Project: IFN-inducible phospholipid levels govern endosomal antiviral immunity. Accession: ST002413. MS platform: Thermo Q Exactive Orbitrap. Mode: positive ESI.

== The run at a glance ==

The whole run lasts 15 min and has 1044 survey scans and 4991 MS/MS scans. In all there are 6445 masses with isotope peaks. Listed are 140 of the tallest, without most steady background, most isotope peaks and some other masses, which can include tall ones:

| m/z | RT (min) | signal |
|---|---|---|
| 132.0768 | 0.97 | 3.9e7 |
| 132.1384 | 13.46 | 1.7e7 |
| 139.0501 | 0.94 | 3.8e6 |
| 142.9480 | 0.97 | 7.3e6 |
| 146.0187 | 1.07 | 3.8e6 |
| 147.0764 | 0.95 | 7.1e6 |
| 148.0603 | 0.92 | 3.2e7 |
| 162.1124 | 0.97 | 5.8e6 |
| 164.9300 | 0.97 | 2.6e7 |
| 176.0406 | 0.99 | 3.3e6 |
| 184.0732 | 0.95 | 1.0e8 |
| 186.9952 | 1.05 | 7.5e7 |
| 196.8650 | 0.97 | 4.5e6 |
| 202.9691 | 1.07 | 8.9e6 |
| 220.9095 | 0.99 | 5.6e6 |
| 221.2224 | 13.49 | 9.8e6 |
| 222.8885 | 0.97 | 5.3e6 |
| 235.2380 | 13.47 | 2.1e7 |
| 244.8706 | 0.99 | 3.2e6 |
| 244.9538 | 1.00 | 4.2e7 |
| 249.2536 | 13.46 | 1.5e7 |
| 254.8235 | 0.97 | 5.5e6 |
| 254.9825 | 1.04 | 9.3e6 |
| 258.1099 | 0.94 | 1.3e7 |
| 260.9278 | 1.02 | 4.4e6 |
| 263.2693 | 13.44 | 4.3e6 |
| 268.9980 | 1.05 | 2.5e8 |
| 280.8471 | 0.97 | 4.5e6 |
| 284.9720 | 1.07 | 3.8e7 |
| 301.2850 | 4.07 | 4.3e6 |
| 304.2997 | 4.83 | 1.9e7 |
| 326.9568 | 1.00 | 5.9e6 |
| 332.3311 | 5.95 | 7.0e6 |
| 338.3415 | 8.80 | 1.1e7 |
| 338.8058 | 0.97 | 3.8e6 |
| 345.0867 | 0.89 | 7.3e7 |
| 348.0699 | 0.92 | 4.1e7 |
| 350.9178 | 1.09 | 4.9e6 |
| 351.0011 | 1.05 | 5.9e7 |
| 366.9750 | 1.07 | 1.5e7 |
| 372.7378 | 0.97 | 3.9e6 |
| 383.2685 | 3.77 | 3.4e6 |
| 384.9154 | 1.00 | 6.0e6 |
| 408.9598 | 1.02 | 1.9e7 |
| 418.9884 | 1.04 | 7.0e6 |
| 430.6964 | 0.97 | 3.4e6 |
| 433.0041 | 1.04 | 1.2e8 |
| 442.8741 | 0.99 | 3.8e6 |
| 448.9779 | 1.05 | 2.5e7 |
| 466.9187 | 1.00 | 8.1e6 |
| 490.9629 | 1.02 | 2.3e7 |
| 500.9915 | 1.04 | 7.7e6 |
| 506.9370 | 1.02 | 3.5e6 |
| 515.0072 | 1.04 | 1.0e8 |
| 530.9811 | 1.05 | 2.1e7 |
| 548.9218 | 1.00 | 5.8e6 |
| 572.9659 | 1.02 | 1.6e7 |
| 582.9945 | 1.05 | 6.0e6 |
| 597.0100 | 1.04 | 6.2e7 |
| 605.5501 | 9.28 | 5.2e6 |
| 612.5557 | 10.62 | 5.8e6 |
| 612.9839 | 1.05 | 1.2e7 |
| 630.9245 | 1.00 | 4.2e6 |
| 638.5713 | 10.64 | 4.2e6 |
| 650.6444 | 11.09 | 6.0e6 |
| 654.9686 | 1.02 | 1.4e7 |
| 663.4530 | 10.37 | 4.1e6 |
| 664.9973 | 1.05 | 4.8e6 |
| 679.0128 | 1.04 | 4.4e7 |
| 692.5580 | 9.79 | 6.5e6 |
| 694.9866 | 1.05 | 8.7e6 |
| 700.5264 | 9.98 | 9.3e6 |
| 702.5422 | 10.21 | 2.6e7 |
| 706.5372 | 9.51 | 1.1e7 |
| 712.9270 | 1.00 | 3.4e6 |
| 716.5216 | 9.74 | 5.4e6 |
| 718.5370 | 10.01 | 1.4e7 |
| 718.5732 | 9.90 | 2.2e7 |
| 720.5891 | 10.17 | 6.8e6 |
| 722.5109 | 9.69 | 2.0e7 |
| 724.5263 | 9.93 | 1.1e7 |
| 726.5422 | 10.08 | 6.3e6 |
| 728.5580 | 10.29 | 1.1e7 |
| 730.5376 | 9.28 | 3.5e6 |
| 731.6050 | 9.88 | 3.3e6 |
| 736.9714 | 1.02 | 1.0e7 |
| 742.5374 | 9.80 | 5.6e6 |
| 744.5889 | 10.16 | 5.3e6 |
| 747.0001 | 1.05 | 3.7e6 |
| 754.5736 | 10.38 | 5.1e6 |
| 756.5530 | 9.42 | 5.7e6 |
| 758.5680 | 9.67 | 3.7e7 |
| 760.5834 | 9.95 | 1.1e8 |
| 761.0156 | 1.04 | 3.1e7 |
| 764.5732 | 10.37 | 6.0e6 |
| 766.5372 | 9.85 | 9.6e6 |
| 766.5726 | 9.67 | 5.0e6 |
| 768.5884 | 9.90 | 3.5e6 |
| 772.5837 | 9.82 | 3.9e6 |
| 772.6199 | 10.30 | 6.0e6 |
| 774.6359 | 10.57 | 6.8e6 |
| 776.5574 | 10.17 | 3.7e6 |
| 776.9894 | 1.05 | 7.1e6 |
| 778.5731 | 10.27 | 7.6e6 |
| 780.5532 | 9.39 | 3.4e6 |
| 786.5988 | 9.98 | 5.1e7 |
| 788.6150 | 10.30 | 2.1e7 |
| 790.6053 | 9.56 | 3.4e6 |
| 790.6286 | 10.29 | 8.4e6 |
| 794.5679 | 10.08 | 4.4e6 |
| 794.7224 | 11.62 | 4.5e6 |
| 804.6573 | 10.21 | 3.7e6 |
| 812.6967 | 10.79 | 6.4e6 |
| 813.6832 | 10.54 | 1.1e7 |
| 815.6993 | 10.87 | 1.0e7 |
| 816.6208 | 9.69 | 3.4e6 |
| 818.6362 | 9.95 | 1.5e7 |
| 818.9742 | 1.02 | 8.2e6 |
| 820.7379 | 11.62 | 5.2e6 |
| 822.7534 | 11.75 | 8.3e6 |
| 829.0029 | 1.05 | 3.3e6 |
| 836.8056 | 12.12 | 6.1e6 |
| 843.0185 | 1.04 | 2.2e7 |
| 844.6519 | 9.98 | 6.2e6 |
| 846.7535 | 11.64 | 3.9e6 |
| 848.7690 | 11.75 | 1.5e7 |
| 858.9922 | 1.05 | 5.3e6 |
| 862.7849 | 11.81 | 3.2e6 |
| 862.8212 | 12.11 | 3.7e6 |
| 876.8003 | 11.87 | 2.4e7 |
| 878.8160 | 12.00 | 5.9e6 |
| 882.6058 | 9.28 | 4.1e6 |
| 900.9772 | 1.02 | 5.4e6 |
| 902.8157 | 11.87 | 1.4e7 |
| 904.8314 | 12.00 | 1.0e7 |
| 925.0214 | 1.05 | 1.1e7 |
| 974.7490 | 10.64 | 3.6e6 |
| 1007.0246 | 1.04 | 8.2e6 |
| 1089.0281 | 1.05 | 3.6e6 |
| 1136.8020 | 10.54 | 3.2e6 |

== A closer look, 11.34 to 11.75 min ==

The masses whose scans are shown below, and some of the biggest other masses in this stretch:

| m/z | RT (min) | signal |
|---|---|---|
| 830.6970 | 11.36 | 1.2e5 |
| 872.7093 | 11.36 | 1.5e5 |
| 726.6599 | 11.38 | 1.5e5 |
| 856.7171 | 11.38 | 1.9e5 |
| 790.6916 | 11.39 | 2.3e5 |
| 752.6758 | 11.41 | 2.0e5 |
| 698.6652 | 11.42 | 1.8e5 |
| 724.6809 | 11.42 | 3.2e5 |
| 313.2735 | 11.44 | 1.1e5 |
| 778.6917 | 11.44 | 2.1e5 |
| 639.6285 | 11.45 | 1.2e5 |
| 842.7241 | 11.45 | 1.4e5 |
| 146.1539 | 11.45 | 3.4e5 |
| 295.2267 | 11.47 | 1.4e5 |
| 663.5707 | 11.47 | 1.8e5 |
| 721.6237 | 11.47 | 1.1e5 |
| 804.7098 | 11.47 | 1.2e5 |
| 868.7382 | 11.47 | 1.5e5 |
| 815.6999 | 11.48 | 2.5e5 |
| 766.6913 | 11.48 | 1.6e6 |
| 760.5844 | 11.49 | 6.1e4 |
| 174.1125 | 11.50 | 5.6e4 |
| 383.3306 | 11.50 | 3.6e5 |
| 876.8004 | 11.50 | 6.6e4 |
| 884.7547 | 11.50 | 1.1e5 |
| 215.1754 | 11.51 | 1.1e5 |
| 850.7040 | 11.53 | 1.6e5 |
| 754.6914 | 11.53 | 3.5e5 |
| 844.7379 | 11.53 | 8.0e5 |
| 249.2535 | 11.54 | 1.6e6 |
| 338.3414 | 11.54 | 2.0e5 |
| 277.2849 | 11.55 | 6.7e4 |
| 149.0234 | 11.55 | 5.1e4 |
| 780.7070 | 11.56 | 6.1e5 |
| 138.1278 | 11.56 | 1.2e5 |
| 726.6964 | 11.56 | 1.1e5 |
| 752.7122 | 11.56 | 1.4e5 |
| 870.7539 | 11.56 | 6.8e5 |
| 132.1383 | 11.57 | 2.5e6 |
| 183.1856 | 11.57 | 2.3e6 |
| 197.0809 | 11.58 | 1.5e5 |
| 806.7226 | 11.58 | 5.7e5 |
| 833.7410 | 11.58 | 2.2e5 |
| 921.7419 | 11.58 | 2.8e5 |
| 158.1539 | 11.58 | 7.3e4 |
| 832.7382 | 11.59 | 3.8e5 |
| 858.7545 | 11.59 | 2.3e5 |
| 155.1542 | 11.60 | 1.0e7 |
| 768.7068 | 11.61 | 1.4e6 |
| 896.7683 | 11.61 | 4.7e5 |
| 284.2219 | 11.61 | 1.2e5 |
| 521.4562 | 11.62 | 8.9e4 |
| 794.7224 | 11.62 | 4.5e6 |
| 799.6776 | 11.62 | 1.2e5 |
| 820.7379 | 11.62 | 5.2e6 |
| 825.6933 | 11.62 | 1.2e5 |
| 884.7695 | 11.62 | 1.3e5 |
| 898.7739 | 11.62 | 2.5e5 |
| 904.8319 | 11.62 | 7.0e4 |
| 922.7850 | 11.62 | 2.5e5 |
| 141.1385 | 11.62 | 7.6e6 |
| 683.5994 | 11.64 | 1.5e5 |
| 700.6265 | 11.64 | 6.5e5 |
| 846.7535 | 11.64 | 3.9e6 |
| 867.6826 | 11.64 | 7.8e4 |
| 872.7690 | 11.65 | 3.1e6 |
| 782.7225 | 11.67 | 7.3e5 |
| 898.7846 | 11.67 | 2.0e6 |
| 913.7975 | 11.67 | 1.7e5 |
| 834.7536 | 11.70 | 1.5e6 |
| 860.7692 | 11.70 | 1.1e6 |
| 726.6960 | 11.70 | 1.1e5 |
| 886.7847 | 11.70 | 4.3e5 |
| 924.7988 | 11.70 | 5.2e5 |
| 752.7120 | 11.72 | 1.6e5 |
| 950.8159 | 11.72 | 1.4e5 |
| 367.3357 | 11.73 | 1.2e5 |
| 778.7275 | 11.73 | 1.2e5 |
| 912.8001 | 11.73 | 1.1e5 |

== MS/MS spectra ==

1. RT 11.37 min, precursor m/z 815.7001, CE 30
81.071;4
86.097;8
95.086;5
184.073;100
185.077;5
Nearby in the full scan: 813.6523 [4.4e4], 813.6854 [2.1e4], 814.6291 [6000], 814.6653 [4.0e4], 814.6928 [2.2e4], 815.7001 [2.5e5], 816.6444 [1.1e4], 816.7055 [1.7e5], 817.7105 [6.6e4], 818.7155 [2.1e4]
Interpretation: SM 42:1;O2, C47H95N2O6P, [M+H]+; sphingomyelin by its class-specific fragments.
Peaks:
m/z 86.097 C5H12N+
m/z 95.086 C7H11+
m/z 184.073 C5H15NO4P+

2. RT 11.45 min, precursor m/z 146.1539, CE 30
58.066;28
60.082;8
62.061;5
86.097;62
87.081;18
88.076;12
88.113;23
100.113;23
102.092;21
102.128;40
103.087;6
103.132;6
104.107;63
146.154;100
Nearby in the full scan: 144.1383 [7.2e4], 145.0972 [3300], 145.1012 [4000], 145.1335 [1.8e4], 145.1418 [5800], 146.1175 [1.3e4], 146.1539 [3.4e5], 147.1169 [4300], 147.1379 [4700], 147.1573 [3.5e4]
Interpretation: Composition C8H20NO+; not identified further. Confidence 0.93. Likely class: Organonitrogen compounds.
Peaks:
m/z 58.066 C3H8N+ loss of C5H12O
m/z 60.082 C3H10N+ loss of C5H10O
m/z 62.061 C2H8NO+ loss of C6H12
m/z 86.097 C5H12N+ loss of C3H8O
m/z 87.081 C5H11O+ loss of C3H9N
m/z 88.076 C4H10NO+ loss of C4H10
m/z 88.113 C5H14N+ loss of C3H6O
m/z 100.113 C6H14N+ loss of C2H6O
m/z 102.092 C5H12NO+ loss of C3H8
m/z 102.128 C6H16N+ loss of C2H4O
m/z 104.107 C5H14NO+ loss of C3H6
m/z 146.154 C8H20NO+ precursor

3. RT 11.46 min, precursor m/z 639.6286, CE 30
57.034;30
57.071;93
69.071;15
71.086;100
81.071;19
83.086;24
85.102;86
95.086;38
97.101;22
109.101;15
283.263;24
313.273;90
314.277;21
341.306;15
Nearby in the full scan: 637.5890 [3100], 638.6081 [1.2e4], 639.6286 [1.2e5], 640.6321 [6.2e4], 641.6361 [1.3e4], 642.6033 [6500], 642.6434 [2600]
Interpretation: Best ion formula, uncertain: C41H83O4+. Confidence 0.75.
Peaks:
m/z 57.034 C3H5O+
m/z 57.071 C4H9+
m/z 69.071 C5H9+
m/z 71.086 C5H11+
m/z 81.071 C6H9+
m/z 83.086 C6H11+
m/z 85.102 C6H13+
m/z 95.086 C7H11+
m/z 97.101 C7H13+
m/z 109.101 C8H13+
m/z 341.306 C21H41O3+

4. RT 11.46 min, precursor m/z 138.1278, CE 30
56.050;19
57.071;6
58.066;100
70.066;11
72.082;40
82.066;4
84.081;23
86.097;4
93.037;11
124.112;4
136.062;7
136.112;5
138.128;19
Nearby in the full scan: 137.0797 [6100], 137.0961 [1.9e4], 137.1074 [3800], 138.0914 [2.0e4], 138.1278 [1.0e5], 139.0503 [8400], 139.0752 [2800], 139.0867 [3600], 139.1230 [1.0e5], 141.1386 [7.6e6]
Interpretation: Composition C9H16N+; not identified further. Confidence 0.99.
Peaks:
m/z 56.050 C3H6N+ loss of C6H10
m/z 57.071 C4H9+ loss of C5H7N
m/z 58.066 C3H8N+ loss of C6H8
m/z 70.066 C4H8N+ loss of C5H8
m/z 72.082 C4H10N+ loss of C5H6
m/z 84.081 C5H10N+ loss of C4H6
m/z 86.097 C5H12N+ loss of C4H4
m/z 138.128 C9H16N+ precursor

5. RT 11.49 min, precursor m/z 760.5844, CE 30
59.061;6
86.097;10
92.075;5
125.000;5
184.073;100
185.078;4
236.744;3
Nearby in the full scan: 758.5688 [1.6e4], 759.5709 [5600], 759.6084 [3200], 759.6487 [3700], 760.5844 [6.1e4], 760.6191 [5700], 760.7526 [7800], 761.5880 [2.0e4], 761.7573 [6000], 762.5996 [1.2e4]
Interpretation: Fragments are those of a phosphatidylcholine. Mass fits PC 34:1, C42H82NO8P, as [M+H]+.
Peaks:
m/z 86.097 C5H12N+
m/z 125.000 C2H6O4P+
m/z 184.073 C5H15NO4P+

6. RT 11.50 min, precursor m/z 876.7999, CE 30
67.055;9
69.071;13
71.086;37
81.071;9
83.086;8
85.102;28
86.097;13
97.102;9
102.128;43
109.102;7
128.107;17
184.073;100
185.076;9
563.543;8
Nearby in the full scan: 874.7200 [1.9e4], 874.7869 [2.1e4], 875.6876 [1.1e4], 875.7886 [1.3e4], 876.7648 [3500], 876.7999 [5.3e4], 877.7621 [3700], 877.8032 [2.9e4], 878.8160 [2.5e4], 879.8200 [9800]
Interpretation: Low-mass fragments fit 128.107 C7H14NO+, 109.102 C8H13+, 102.128 C6H16N+, 86.097 C5H12N+, 85.102 C6H13+, 83.086 C6H11+, 81.071 C6H9+, 71.086 C5H11+, 69.071 C5H9+, 67.055 C5H7+.

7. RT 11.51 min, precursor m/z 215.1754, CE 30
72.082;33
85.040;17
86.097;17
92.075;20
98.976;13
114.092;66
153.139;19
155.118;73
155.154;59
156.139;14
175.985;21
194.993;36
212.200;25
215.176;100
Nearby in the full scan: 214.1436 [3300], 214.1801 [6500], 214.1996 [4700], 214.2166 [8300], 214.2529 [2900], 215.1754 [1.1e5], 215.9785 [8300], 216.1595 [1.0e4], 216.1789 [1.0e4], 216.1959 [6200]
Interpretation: Ion C11H23N2O2+, likely [M+H]+ of C11H22N2O2; structure open. Confidence 0.94.
Possible structures for C11H22N2O2 [M+H]+ (probability):
CC(=O)CC(C)NCCCCNC(C)=O: 0.11
N-(4-acetamidobutyl)pentanamide, CCCCC(=O)NCCCCNC(C)=O (in silico): 0.06
something else: 0.83
Peaks:
m/z 72.082 C4H10N+ loss of C7H13NO2
m/z 85.040 C3H5N2O+ loss of C8H18O
m/z 86.097 C5H12N+ loss of C6H11NO2
m/z 114.092 C6H12NO+ loss of C5H11NO
m/z 153.139 C9H17N2+ loss of C2H6O2
m/z 155.118 C8H15N2O+ loss of C3H8O
m/z 155.154 C9H19N2+ loss of C2H4O2
m/z 156.139 C9H18NO+ loss of C2H5NO
m/z 215.176 C11H23N2O2+ precursor

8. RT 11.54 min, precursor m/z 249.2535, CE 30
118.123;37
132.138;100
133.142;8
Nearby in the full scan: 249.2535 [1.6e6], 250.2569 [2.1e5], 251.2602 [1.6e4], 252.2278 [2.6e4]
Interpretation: Low-mass fragments fit 132.138 C7H18NO+, 118.123 C6H16NO+.

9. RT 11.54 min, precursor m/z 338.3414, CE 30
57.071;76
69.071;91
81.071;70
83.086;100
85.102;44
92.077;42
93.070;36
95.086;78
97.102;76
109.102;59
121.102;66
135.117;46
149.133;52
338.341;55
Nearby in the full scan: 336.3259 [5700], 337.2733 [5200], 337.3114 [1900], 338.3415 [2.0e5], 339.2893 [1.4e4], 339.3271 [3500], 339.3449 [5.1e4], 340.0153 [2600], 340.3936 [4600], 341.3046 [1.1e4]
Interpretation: Candidate ion formulas, none certain: C22H44NO+ 0.91. Top candidate: [M+H]+ of C22H43NO. If C22H44NO+: peaks explained: 149.133 C11H17+, 135.117 C10H15+, 121.102 C9H13+, 109.102 C8H13+, 97.102 C7H13+, 95.086 C7H11+, 93.070 C7H9+, 85.102 C6H13+, 83.086 C6H11+, 81.071 C6H9+, 69.071 C5H9+, 57.071 C4H9+.

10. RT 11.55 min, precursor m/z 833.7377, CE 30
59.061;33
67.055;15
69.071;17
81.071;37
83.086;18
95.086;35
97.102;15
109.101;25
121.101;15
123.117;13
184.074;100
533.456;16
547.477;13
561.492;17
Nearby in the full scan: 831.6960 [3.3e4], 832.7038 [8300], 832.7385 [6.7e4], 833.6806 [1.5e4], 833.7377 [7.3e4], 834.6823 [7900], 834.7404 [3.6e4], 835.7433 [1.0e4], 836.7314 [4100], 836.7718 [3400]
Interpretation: Low-mass fragments fit 123.117 C9H15+, 121.101 C9H13+, 109.101 C8H13+, 97.102 C7H13+, 95.086 C7H11+, 83.086 C6H11+, 81.071 C6H9+, 69.071 C5H9+.

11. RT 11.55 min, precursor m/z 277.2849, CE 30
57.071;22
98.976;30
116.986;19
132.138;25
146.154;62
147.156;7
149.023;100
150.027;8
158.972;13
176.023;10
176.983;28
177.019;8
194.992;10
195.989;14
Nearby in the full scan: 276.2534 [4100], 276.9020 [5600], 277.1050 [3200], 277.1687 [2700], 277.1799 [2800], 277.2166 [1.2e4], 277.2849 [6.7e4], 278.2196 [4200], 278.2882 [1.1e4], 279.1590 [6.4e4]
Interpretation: Low-mass fragments fit 146.154 C8H20NO+.

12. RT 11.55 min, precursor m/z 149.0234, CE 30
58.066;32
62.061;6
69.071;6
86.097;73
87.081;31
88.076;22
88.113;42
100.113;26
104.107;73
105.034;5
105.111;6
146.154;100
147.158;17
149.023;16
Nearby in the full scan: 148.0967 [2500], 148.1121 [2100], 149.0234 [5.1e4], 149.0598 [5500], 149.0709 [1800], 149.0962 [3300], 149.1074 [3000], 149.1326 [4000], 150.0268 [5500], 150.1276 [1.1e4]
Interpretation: Not annotated.

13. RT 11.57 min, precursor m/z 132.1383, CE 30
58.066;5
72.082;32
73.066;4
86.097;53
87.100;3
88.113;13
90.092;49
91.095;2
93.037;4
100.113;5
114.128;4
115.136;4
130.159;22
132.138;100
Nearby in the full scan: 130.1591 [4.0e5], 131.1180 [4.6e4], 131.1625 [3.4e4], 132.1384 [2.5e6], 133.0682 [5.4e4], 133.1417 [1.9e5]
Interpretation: Composition C7H18NO+; not identified further. Confidence 0.99. Likely class: Organonitrogen compounds.
Peaks:
m/z 58.066 C3H8N+ loss of C4H10O
m/z 72.082 C4H10N+ loss of C3H8O
m/z 73.066 C4H9O+ loss of C3H9N
m/z 86.097 C5H12N+ loss of C2H6O
m/z 88.113 C5H14N+ loss of C2H4O
m/z 90.092 C4H12NO+ loss of C3H6
m/z 100.113 C6H14N+ loss of CH4O
m/z 114.128 C7H16N+ loss of H2O
m/z 132.138 C7H18NO+ precursor

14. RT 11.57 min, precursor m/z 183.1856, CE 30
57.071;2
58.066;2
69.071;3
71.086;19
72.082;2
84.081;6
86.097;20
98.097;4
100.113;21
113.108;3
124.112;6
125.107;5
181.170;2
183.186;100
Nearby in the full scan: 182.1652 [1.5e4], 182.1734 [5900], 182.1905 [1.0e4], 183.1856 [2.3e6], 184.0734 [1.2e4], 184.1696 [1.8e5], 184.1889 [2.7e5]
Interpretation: Composition C11H23N2+; not identified further. Confidence 0.99.
Peaks:
m/z 57.071 C4H9+ loss of C7H14N2
m/z 58.066 C3H8N+ loss of C8H15N
m/z 69.071 C5H9+ loss of C6H14N2
m/z 71.086 C5H11+ loss of C6H12N2
m/z 72.082 C4H10N+ loss of C7H13N
m/z 84.081 C5H10N+ loss of C6H13N
m/z 86.097 C5H12N+ loss of C6H11N
m/z 98.097 C6H12N+ loss of C5H11N
m/z 100.113 C6H14N+ loss of C5H9N
m/z 113.108 C6H13N2+ loss of C5H10
m/z 124.112 C8H14N+ loss of C3H9N
m/z 125.107 C7H13N2+ loss of C4H10
m/z 183.186 C11H23N2+ precursor

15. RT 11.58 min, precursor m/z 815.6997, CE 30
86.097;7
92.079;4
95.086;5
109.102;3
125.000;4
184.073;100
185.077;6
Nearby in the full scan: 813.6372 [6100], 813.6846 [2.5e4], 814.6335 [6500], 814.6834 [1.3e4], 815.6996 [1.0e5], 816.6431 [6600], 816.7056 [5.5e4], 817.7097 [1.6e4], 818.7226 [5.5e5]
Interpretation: Likely the lipid SM 42:1;O2 (C47H95N2O6P, [M+H]+). Confidence 0.88.
Peaks:
m/z 86.097 C5H12N+
m/z 95.086 C7H11+
m/z 184.073 C5H15NO4P+

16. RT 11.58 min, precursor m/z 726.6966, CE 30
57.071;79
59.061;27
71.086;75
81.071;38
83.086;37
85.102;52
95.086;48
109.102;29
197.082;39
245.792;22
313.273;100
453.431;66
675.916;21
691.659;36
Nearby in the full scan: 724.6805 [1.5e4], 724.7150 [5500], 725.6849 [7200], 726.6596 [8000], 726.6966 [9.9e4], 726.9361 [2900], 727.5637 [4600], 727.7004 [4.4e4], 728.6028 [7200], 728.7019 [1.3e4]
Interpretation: Composition C45H92NO5+; not identified further. Confidence 1.00.
Peaks:
m/z 57.071 C4H9+
m/z 71.086 C5H11+
m/z 81.071 C6H9+
m/z 83.086 C6H11+
m/z 85.102 C6H13+
m/z 95.086 C7H11+
m/z 109.102 C8H13+
m/z 453.431 C29H57O3+

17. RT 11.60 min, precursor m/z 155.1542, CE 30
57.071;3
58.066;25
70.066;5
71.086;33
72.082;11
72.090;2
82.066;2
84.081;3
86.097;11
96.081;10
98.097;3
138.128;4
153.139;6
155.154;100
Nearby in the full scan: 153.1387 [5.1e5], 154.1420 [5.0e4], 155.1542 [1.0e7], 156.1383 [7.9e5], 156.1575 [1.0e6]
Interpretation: Composition C9H19N2+; not identified further. Confidence 0.98.
Peaks:
m/z 57.071 C4H9+ loss of C5H10N2
m/z 58.066 C3H8N+ loss of C6H11N
m/z 70.066 C4H8N+ loss of C5H11N
m/z 71.086 C5H11+ loss of C4H8N2
m/z 72.082 C4H10N+ loss of C5H9N
m/z 82.066 C5H8N+ loss of C4H11N
m/z 84.081 C5H10N+ loss of C4H9N
m/z 86.097 C5H12N+ loss of C4H7N
m/z 96.081 C6H10N+ loss of C3H9N
m/z 98.097 C6H12N+ loss of C3H7N
m/z 138.128 C9H16N+ loss of NH3
m/z 155.154 C9H19N2+ precursor

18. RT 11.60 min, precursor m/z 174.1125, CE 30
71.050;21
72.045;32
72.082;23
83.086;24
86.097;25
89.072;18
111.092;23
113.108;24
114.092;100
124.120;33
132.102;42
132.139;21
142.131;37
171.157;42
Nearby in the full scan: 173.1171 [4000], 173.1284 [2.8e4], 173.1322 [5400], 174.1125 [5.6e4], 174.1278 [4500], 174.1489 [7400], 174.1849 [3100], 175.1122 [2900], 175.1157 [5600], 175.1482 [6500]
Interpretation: Ion C8H16NO3+, likely [M+H]+ of C8H15NO3; structure open. Confidence 0.80.
Peaks:
m/z 71.050 C4H7O+ loss of C4H9NO2
m/z 72.045 C3H6NO+ loss of C5H10O2
m/z 72.082 C4H10N+ loss of C4H6O3
m/z 83.086 C6H11+ loss of C2H5NO3
m/z 86.097 C5H12N+ loss of C3H4O3
m/z 114.092 C6H12NO+ loss of C2H4O2
m/z 132.102 C6H14NO2+ loss of C2H2O

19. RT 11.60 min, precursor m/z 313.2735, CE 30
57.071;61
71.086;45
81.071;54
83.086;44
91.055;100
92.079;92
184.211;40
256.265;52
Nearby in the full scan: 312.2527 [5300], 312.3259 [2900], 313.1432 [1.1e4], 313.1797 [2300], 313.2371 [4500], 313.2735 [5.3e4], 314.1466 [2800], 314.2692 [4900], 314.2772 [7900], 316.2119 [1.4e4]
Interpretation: Best ion formula, uncertain: C19H37O3+. May be an in-source fragment. Confidence 0.84.
Peaks:
m/z 57.071 C4H9+
m/z 71.086 C5H11+
m/z 81.071 C6H9+
m/z 83.086 C6H11+
m/z 91.055 C7H7+

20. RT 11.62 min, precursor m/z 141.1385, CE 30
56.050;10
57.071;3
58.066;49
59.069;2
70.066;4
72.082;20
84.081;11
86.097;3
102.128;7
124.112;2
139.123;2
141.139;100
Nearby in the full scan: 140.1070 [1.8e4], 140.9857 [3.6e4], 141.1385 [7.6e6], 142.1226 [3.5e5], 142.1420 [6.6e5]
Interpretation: Ion C8H17N2+, likely [M+H]+ of C8H16N2; structure open. Confidence 0.72.
Peaks:
m/z 56.050 C3H6N+ loss of C5H11N
m/z 57.071 C4H9+ loss of C4H8N2
m/z 58.066 C3H8N+ loss of C5H9N
m/z 70.066 C4H8N+ loss of C4H9N
m/z 72.082 C4H10N+ loss of C4H7N
m/z 84.081 C5H10N+ loss of C3H7N
m/z 86.097 C5H12N+ loss of C3H5N
m/z 102.128 C6H16N+ loss of C2HN
m/z 141.139 C8H17N2+ precursor

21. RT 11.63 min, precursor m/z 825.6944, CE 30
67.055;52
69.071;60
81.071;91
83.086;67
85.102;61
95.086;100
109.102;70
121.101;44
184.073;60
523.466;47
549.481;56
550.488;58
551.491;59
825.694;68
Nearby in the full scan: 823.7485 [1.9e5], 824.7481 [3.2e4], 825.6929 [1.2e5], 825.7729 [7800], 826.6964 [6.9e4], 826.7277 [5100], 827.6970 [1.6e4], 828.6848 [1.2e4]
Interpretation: Low-mass fragments fit 121.101 C9H13+, 109.102 C8H13+, 95.086 C7H11+, 85.102 C6H13+, 83.086 C6H11+, 81.071 C6H9+, 69.071 C5H9+, 67.055 C5H7+.

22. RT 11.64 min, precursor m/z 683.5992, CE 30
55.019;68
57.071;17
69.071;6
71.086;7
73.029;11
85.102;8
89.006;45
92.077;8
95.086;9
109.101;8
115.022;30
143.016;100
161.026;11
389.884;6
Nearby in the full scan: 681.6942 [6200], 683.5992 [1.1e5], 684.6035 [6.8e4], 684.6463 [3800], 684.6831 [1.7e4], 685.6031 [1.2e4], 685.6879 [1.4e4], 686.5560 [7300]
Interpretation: Low-mass fragments fit 109.101 C8H13+, 95.086 C7H11+, 85.102 C6H13+, 73.029 C3H5O2+, 71.086 C5H11+, 69.071 C5H9+.

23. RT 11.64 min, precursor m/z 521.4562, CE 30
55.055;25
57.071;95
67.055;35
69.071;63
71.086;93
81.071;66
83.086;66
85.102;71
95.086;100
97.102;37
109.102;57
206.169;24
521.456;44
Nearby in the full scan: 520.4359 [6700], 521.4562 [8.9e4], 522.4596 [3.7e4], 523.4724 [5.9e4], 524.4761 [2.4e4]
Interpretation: Ion C33H61O4+, likely [M+H-H2O]+ of C33H62O5; structure open. Confidence 0.90.
Peaks:
m/z 55.055 C4H7+
m/z 57.071 C4H9+
m/z 67.055 C5H7+
m/z 69.071 C5H9+
m/z 71.086 C5H11+
m/z 81.071 C6H9+
m/z 83.086 C6H11+
m/z 85.102 C6H13+
m/z 95.086 C7H11+
m/z 97.102 C7H13+
m/z 109.102 C8H13+
m/z 521.456 C33H61O4+ precursor

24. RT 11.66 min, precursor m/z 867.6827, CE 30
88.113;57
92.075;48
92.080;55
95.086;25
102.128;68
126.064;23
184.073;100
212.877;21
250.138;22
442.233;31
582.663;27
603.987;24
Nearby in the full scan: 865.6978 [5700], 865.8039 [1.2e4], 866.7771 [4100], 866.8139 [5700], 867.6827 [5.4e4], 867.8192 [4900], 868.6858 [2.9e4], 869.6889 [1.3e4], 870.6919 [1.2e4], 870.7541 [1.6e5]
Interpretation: Low-mass fragments fit 102.128 C6H16N+, 95.086 C7H11+, 88.113 C5H14N+.

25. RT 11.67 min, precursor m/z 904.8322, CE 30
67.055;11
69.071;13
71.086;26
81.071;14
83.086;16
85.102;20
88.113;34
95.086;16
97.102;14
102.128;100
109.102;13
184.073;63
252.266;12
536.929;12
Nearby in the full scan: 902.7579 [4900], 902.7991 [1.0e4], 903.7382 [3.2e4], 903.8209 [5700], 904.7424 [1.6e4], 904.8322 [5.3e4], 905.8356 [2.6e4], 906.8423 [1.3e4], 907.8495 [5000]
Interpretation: Low-mass fragments fit 109.102 C8H13+, 102.128 C6H16N+, 95.086 C7H11+, 88.113 C5H14N+, 85.102 C6H13+, 83.086 C6H11+, 81.071 C6H9+, 69.071 C5H9+, 67.055 C5H7+.

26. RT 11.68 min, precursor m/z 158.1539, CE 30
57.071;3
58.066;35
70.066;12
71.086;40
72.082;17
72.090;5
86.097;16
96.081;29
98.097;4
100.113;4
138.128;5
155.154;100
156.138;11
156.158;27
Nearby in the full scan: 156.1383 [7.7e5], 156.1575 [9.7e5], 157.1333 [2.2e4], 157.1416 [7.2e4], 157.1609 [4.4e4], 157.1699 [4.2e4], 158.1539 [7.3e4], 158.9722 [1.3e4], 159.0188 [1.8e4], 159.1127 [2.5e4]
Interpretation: Ion C9H20NO+, likely [M+H]+ of C9H19NO; structure open. Confidence 0.76.
Peaks:
m/z 58.066 C3H8N+ loss of C6H12O
m/z 70.066 C4H8N+ loss of C5H12O
m/z 71.086 C5H11+ loss of C4H9NO
m/z 72.082 C4H10N+ loss of C5H10O
m/z 86.097 C5H12N+ loss of C4H8O
m/z 96.081 C6H10N+
m/z 98.097 C6H12N+ loss of C3H8O
m/z 100.113 C6H14N+ loss of C3H6O

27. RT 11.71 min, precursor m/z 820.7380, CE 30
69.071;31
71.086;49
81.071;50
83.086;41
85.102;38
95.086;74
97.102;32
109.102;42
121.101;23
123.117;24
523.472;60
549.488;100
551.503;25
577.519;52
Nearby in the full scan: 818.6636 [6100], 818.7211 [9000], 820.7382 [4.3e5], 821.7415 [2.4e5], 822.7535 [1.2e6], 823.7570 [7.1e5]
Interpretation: Level 3: TG 48:2 | C51H94O6 | [M+NH4]+.
Peaks:
m/z 69.071 C5H9+
m/z 71.086 C5H11+
m/z 81.071 C6H9+
m/z 83.086 C6H11+
m/z 85.102 C6H13+
m/z 95.086 C7H11+
m/z 97.102 C7H13+
m/z 109.102 C8H13+
m/z 121.101 C9H13+
m/z 123.117 C9H15+

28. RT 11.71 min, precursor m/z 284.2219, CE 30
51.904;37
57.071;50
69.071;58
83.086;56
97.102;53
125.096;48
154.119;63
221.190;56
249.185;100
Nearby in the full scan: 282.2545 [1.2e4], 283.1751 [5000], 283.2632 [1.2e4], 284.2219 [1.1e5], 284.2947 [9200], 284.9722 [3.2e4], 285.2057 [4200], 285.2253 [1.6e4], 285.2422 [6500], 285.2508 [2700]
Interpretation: Composition C16H30NO3+; not identified further. A better scan would help confirm this.

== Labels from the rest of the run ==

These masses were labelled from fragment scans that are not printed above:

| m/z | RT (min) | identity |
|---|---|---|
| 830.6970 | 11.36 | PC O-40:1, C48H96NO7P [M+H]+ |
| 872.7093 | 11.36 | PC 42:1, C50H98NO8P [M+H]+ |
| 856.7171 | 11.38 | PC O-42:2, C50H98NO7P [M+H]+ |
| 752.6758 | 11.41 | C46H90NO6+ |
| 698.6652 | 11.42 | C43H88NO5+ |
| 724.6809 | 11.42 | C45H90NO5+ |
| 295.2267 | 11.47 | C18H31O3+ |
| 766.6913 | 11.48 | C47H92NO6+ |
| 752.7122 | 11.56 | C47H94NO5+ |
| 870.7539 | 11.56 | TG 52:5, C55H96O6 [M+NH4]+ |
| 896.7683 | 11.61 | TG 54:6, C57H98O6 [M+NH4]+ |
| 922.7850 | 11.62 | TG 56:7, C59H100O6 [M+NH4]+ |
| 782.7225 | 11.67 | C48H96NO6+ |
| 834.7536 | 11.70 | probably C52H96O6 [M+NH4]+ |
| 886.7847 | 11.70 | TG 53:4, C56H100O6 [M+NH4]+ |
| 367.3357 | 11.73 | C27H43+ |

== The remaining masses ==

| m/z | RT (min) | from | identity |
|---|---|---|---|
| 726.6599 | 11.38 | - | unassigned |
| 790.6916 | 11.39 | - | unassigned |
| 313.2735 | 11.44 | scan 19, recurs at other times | tentatively C19H37O3+ (perhaps background, or a peak's tail) |
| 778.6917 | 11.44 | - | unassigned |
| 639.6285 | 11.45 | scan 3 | tentatively C41H83O4+ |
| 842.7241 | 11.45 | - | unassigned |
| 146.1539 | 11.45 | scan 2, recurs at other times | C8H20NO+ (perhaps background, or a peak's tail) |
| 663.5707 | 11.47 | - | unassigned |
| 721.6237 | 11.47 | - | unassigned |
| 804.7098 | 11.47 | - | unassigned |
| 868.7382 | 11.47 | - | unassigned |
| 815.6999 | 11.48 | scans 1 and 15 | SM 42:1;O2, C47H95N2O6P [M+H]+ |
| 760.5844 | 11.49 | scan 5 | PC 34:1, C42H82NO8P [M+H]+ |
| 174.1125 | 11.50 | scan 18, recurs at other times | probably C8H15NO3 [M+H]+ (perhaps background, or a peak's tail) |
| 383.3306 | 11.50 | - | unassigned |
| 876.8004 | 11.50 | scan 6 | unassigned |
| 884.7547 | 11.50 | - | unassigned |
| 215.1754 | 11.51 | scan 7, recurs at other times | probably C11H22N2O2 [M+H]+ (perhaps background, or a peak's tail) |
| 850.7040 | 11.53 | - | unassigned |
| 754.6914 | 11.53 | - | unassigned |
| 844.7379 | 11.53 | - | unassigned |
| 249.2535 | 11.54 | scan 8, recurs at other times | unassigned (perhaps background, or a peak's tail) |
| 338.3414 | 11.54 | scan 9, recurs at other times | unassigned (perhaps background, or a peak's tail) |
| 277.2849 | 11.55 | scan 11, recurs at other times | unassigned (perhaps background, or a peak's tail) |
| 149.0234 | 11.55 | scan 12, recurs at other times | unassigned (perhaps background, or a peak's tail) |
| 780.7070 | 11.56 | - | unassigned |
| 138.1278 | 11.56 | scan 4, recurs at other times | C9H16N+ (perhaps background, or a peak's tail) |
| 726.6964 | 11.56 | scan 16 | C45H92NO5+ |
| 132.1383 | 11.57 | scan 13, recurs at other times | C7H18NO+ (perhaps background, or a peak's tail) |
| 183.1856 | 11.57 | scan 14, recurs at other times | C11H23N2+ (perhaps background, or a peak's tail) |
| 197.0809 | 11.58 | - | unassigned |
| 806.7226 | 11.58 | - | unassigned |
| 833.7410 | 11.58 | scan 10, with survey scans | probably an isotope peak of 832.7382 |
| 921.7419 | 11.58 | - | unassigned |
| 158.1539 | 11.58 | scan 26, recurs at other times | probably C9H19NO [M+H]+ (perhaps background, or a peak's tail) |
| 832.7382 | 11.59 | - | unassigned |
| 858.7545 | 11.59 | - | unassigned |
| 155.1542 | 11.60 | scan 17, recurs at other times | C9H19N2+ (perhaps background, or a peak's tail) |
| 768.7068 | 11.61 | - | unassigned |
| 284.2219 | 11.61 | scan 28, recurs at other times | probably C16H30NO3+ (perhaps background, or a peak's tail) |
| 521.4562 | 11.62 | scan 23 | probably C33H62O5 [M+H-H2O]+ |
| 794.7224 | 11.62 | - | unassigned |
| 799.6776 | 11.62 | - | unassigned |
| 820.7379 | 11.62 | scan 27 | TG 48:2, C51H94O6 [M+NH4]+ |
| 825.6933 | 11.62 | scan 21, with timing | probably [M+Na]+ of the molecule that gives 820.7379 (TG 48:2) |
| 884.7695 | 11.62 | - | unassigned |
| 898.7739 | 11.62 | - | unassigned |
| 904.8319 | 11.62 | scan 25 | unassigned |
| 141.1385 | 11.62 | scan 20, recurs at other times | probably C8H16N2 [M+H]+ (perhaps background, or a peak's tail) |
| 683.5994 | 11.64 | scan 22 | unassigned |
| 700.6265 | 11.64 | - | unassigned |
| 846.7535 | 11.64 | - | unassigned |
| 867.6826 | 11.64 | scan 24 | unassigned |
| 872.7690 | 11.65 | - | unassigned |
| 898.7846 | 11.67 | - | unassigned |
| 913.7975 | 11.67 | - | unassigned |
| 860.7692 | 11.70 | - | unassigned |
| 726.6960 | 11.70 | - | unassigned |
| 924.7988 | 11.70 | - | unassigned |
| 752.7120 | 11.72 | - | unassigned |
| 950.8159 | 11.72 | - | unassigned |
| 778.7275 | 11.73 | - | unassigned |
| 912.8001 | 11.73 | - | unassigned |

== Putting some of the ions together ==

- At 11.62 min, 2 masses probably come from one molecule, TG 48:2 (C51H94O6): 820.7379 [M+NH4]+ and 825.6933 [M+Na]+.